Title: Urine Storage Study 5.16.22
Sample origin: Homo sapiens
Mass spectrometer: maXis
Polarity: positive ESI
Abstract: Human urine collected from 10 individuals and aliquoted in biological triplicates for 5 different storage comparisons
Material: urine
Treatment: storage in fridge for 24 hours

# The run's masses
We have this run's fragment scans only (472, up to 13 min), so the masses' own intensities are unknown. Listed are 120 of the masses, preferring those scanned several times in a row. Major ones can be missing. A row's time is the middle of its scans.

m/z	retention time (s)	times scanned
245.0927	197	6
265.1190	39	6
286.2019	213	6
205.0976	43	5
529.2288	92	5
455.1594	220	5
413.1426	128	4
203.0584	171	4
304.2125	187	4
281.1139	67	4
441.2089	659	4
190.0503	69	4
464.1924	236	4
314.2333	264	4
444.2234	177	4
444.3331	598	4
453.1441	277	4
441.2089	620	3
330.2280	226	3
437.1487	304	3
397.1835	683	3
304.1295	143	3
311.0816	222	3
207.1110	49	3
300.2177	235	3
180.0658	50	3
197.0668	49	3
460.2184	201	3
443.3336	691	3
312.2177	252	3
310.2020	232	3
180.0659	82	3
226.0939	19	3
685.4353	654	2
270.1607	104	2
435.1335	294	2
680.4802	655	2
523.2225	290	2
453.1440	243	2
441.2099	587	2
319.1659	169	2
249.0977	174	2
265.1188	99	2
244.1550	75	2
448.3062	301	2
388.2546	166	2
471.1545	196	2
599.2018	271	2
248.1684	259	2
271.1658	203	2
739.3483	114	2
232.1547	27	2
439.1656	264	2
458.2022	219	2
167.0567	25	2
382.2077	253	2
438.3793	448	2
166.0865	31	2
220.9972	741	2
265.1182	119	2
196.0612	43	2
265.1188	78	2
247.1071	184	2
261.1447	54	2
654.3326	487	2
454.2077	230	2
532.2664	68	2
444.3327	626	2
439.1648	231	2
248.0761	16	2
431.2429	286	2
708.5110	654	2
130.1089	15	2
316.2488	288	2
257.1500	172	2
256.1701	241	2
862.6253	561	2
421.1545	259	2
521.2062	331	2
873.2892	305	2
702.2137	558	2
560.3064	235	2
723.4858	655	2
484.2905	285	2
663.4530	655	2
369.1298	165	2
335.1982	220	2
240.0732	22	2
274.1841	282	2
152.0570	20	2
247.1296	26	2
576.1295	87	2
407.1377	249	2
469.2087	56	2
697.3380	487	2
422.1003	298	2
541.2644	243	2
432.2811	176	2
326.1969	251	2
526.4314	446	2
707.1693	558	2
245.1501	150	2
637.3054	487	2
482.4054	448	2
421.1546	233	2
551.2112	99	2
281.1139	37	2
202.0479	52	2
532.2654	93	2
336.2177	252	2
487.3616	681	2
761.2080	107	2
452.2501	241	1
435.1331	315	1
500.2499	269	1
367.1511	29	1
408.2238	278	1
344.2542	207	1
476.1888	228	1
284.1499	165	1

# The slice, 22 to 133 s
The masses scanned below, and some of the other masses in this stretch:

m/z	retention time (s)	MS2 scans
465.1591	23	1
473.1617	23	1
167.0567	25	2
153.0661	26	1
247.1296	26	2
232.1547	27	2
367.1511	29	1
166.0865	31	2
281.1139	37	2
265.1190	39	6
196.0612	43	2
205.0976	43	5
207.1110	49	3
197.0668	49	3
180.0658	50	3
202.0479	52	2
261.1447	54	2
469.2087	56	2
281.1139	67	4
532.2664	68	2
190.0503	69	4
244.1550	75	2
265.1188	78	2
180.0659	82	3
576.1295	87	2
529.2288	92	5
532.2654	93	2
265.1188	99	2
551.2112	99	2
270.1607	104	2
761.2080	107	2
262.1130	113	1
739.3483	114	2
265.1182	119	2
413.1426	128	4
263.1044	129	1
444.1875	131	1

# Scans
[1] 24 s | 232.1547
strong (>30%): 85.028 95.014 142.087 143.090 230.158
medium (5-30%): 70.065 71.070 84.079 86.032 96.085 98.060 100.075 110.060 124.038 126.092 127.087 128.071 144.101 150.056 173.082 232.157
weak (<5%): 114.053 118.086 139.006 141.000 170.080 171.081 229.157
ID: CAR 4:0, C11H21NO4, [M+H]+; acylcarnitine by its class-specific fragments.
Peak assignments: 142.087: C7H12NO2+ | 128.071: C6H10NO2+ | 126.092: C7H12NO+ | 118.086: C5H12NO2+ | 110.060: C6H8NO+ | 100.075: C5H10NO+ | 98.060: C5H8NO+ | 95.014: C5H3O2+ | 85.028: C4H5O2+ | 70.065: C4H8N+

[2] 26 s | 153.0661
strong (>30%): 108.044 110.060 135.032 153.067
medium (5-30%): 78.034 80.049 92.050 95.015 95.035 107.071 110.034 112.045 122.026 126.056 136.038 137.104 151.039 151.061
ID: C7H8N2O2, seen as [M+H]+; assigned to N1-Methyl-2-pyridone-5-carboxamide, Cn1cc(C(N)=O)ccc1=O. Likely class: Pyridines and derivatives.
Peak assignments: 135.032: C7H5NO2+• | 126.056: C6H8NO2+ | 110.060: C6H8NO+ | 108.044: C6H6NO+ | 92.050: C6H6N+ | 80.049: C5H6N+ | 78.034: C5H4N+
Possible structures for C7H8N2O2 [M+H]+ (probability): N1-Methyl-2-pyridone-5-carboxamide, Cn1cc(C(N)=O)ccc1=O, p=0.94 | not listed, p=0.06

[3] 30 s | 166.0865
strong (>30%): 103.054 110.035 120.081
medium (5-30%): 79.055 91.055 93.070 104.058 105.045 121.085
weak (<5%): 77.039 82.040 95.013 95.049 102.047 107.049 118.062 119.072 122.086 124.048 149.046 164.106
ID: C9H11NO2, seen as [M+H]+; assigned to Phenylalanine, NC(Cc1ccccc1)C(=O)O. Likely class: Carboxylic acids and derivatives.
Peak assignments: 120.081: C8H10N+ phenylalanine immonium | 103.054: C8H7+ | 93.070: C7H9+ | 91.055: C7H7+ benzyl/tropylium | 79.055: C6H7+ | 77.039: C6H5+ phenyl
Possible structures for C9H11NO2 [M+H]+ (probability): Phenylalanine, NC(Cc1ccccc1)C(=O)O, p=0.92 | not listed, p=0.08

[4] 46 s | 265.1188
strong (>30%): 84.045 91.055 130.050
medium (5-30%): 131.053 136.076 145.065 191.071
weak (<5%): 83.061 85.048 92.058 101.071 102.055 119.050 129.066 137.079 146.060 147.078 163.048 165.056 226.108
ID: Phenylacetylglutamine, C13H16N2O4, [M+H]+, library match (level 2). SMILES NC(=O)CCC(NC(=O)Cc1ccccc1)C(=O)O. Class: Organic acids and derivatives / Carboxylic acids and derivatives.
Peak assignments: 136.076: C8H10NO+ | 130.050: C5H8NO3+ | 129.066: C5H9N2O2+ | 102.055: C4H8NO2+ | 101.071: C4H9N2O+ | 91.055: C7H7+ benzyl/tropylium | 84.045: C4H6NO+ | 83.061: C4H7N2+

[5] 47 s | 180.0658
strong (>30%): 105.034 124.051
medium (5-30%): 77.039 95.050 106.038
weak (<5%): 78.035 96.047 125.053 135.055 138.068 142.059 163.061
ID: Composition C9H10NO3+; not identified further. Likely class: Benzene and substituted derivatives.
Peak assignments: 105.034: C7H5O+ | 95.050: C6H7O+ | 77.039: C6H5+

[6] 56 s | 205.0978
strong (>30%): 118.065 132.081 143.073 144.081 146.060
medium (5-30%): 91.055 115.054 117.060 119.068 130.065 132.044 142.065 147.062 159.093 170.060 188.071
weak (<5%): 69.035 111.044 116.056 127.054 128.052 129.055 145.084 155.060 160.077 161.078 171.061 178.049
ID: [M+H]+ of Tryptophan (C11H12N2O2); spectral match. NC(Cc1c[nH]c2ccccc12)C(=O)O. Class: Organoheterocyclic compounds / Indoles and derivatives.
Peak assignments: 188.071: C11H10NO2+ | 170.060: C11H8NO+ | 146.060: C9H8NO+ | 144.081: C10H10N+ | 143.073: C10H9N+• | 142.065: C10H8N+ | 132.081: C9H10N+ | 130.065: C9H8N+ indolylmethyl (quinolinium) | 127.054: C10H7+ | 118.065: C8H8N+ | 115.054: C9H7+ | 91.055: C7H7+

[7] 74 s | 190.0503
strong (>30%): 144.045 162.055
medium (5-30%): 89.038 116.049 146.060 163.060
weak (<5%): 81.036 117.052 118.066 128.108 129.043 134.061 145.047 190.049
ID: Level 3: C10H7NO3 | [M+H]+ | Kynurenic acid or isomer | O=C(O)c1cc(=O)c2ccccc2[nH]1 Could also be 1-oxo-1,2-dihydroisoquinoline-3-carboxylic acid (O=C(O)c1cc2ccccc2c(=O)[nH]1). Belongs to Organoheterocyclic compounds / Quinolines and derivatives.
Peak assignments: 190.049: C10H8NO3+ (precursor) | 162.055: C9H8NO2+ | 144.045: C9H6NO+ | 134.061: C8H8NO+ | 116.049: C8H6N+ | 89.038: C7H5+

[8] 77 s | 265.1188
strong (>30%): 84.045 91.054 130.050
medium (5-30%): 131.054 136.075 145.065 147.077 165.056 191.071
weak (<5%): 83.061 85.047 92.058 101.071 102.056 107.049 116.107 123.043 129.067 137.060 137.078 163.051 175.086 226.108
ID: Phenylacetylglutamine, C13H16N2O4, [M+H]+, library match (level 2). SMILES NC(=O)CCC(NC(=O)Cc1ccccc1)C(=O)O. (Organic acids and derivatives / Carboxylic acids and derivatives).
Peak assignments: 147.077: C5H11N2O3+ | 136.075: C8H10NO+ | 130.050: C5H8NO3+ | 129.067: C5H9N2O2+ | 102.056: C4H8NO2+ | 101.071: C4H9N2O+ | 91.054: C7H7+ benzyl/tropylium | 84.045: C4H6NO+ | 83.061: C4H7N2+

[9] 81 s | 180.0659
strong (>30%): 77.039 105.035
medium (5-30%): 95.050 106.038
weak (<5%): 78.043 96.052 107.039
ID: Composition C9H10NO3+; not identified further. This ion alone may not settle the call.
Peak assignments: 105.035: C7H5O+ | 95.050: C6H7O+ | 77.039: C6H5+

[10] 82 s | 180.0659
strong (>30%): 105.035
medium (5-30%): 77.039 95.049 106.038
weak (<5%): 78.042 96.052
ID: Composition C9H10NO3+; not identified further. This ion alone may not settle the call.

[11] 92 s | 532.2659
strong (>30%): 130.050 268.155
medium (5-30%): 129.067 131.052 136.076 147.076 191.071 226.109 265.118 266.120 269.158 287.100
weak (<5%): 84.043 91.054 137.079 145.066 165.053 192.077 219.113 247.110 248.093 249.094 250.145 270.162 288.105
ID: Fragments with one fitting formula: 147.076 C5H11N2O3+, 136.076 C8H10NO+, 130.050 C5H8NO3+, 129.067 C5H9N2O2+.

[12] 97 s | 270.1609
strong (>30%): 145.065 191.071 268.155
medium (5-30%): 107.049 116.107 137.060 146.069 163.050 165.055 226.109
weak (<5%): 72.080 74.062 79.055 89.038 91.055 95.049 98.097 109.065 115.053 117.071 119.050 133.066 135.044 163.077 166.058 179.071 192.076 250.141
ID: Fragments with one fitting formula: 116.107 C6H14NO+, 107.049 C7H7O+.

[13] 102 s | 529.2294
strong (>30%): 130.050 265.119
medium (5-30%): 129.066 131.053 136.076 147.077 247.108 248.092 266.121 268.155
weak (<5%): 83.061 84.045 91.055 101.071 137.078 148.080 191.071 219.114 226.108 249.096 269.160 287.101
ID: Composition C26H33N4O8+; not identified further. Likely class: Carboxylic acids and derivatives.
Peak assignments: 268.155: C14H22NO4+ | 265.119: C13H17N2O4+ | 248.092: C13H14NO4+ | 247.108: C13H15N2O3+ | 147.077: C5H11N2O3+ | 136.076: C8H10NO+ | 130.050: C5H8NO3+ | 129.066: C5H9N2O2+ | 84.045: C4H6NO+

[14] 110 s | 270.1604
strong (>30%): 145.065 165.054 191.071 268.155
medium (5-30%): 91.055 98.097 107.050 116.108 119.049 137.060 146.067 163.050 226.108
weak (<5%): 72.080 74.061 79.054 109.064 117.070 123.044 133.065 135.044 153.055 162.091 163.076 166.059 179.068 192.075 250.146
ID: Fragments with one fitting formula: 119.049 C8H7O+, 116.108 C6H14NO+, 107.050 C7H7O+, 98.097 C6H12N+.

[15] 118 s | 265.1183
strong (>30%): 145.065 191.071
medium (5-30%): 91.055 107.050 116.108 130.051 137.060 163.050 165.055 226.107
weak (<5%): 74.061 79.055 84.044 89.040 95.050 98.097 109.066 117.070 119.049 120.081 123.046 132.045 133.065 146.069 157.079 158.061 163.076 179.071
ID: Ion C13H17N2O4+, likely [M+H]+ of C13H16N2O4; structure open.
Peak assignments: 226.107: C11H16NO4+ | 191.071: C11H11O3+ | 165.055: C9H9O3+ | 163.050: C8H7N2O2+ | 145.065: C10H9O+ | 137.060: C8H9O2+ | 119.049: C8H7O+ | 117.070: C9H9+ | 107.050: C7H7O+ | 98.097: C6H12N+ | 91.055: C7H7+

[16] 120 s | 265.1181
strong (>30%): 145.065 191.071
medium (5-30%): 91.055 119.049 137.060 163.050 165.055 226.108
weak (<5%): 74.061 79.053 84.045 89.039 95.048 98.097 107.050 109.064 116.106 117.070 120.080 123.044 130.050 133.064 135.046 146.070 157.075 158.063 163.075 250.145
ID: Ion C13H17N2O4+, likely [M+H]+ of C13H16N2O4; structure open.
Peak assignments: 226.108: C11H16NO4+ | 191.071: C11H11O3+ | 165.055: C9H9O3+ | 163.075: C10H11O2+ | 163.050: C8H7N2O2+ | 145.065: C10H9O+ | 137.060: C8H9O2+ | 119.049: C8H7O+ | 117.070: C9H9+ | 98.097: C6H12N+ | 91.055: C7H7+

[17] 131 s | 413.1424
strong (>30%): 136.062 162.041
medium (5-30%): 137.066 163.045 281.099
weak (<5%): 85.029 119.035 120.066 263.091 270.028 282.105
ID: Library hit: N6-Threonylcarbamoyladenosine; C15H20N6O8; [M+H]+; CC(O)C(NC(=O)Nc1ncnc2c1ncn2C1OC(CO)C(O)C1O)C(=O)O. Compound class: Purine nucleosides.
Peak assignments: 281.099: C10H13N6O4+ | 162.041: C6H4N5O+ | 136.062: C5H6N5+ protonated adenine | 120.066: C4H10NO3+ | 85.029: C4H5O2+

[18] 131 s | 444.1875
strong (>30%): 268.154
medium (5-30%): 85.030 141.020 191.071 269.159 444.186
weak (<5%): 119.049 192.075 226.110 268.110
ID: Tentatively CC(C)NCC(COc1ccc(CC(=O)O)cc1)OC1OC(C(=O)O)C(O)C(O)C1O or a related isomer (C20H29NO10, [M+H]+). Likely class: Organooxygen compounds.
Peak assignments: 444.186: C20H30NO10+ (precursor) | 268.154: C14H22NO4+ | 191.071: C11H11O3+

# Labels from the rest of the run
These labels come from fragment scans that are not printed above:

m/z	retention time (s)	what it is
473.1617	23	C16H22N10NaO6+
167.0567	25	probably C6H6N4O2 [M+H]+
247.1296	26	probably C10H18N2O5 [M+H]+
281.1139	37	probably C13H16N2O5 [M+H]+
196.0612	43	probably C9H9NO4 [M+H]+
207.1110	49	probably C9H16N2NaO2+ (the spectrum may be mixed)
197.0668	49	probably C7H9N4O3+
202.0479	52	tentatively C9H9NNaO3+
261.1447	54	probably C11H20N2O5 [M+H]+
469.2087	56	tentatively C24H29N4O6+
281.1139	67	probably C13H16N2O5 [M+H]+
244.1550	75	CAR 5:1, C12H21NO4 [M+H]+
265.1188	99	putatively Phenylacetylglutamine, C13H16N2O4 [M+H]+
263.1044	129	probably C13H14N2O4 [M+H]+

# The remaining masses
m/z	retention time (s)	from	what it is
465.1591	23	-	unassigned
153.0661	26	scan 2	N1-Methyl-2-pyridone-5-carboxamide, C7H8N2O2 [M+H]+
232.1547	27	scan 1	CAR 4:0, C11H21NO4 [M+H]+
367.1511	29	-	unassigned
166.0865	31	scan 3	Phenylalanine, C9H11NO2 [M+H]+
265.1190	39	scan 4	putatively Phenylacetylglutamine, C13H16N2O4 [M+H]+
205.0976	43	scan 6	putatively Tryptophan, C11H12N2O2 [M+H]+
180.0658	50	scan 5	C9H10NO3+
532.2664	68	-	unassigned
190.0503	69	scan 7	tentatively Kynurenic acid or an isomer, C10H7NO3 [M+H]+
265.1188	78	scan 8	putatively Phenylacetylglutamine, C13H16N2O4 [M+H]+
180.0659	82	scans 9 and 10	probably C9H10NO3+
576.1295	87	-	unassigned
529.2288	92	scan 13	C26H33N4O8+
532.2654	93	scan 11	unassigned
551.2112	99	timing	probably [2M+Na]+ of the molecule that gives 265.1188 (putatively Phenylacetylglutamine)
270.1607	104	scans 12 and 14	unassigned
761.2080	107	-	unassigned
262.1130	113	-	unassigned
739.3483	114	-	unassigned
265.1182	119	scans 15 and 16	probably C13H16N2O4 [M+H]+
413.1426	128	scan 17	putatively N6-Threonylcarbamoyladenosine, C15H20N6O8 [M+H]+
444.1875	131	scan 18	tentatively CC(C)NCC(COc1ccc(CC(=O)O)cc1)OC1OC(C(=O)O)C(O)C(O)C1O or an isomer, C20H29NO10 [M+H]+

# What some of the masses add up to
- At 99 s, 2 masses probably come from one molecule, putatively Phenylacetylglutamine (C13H16N2O4): 265.1188 [M+H]+ and 551.2112 [2M+Na]+.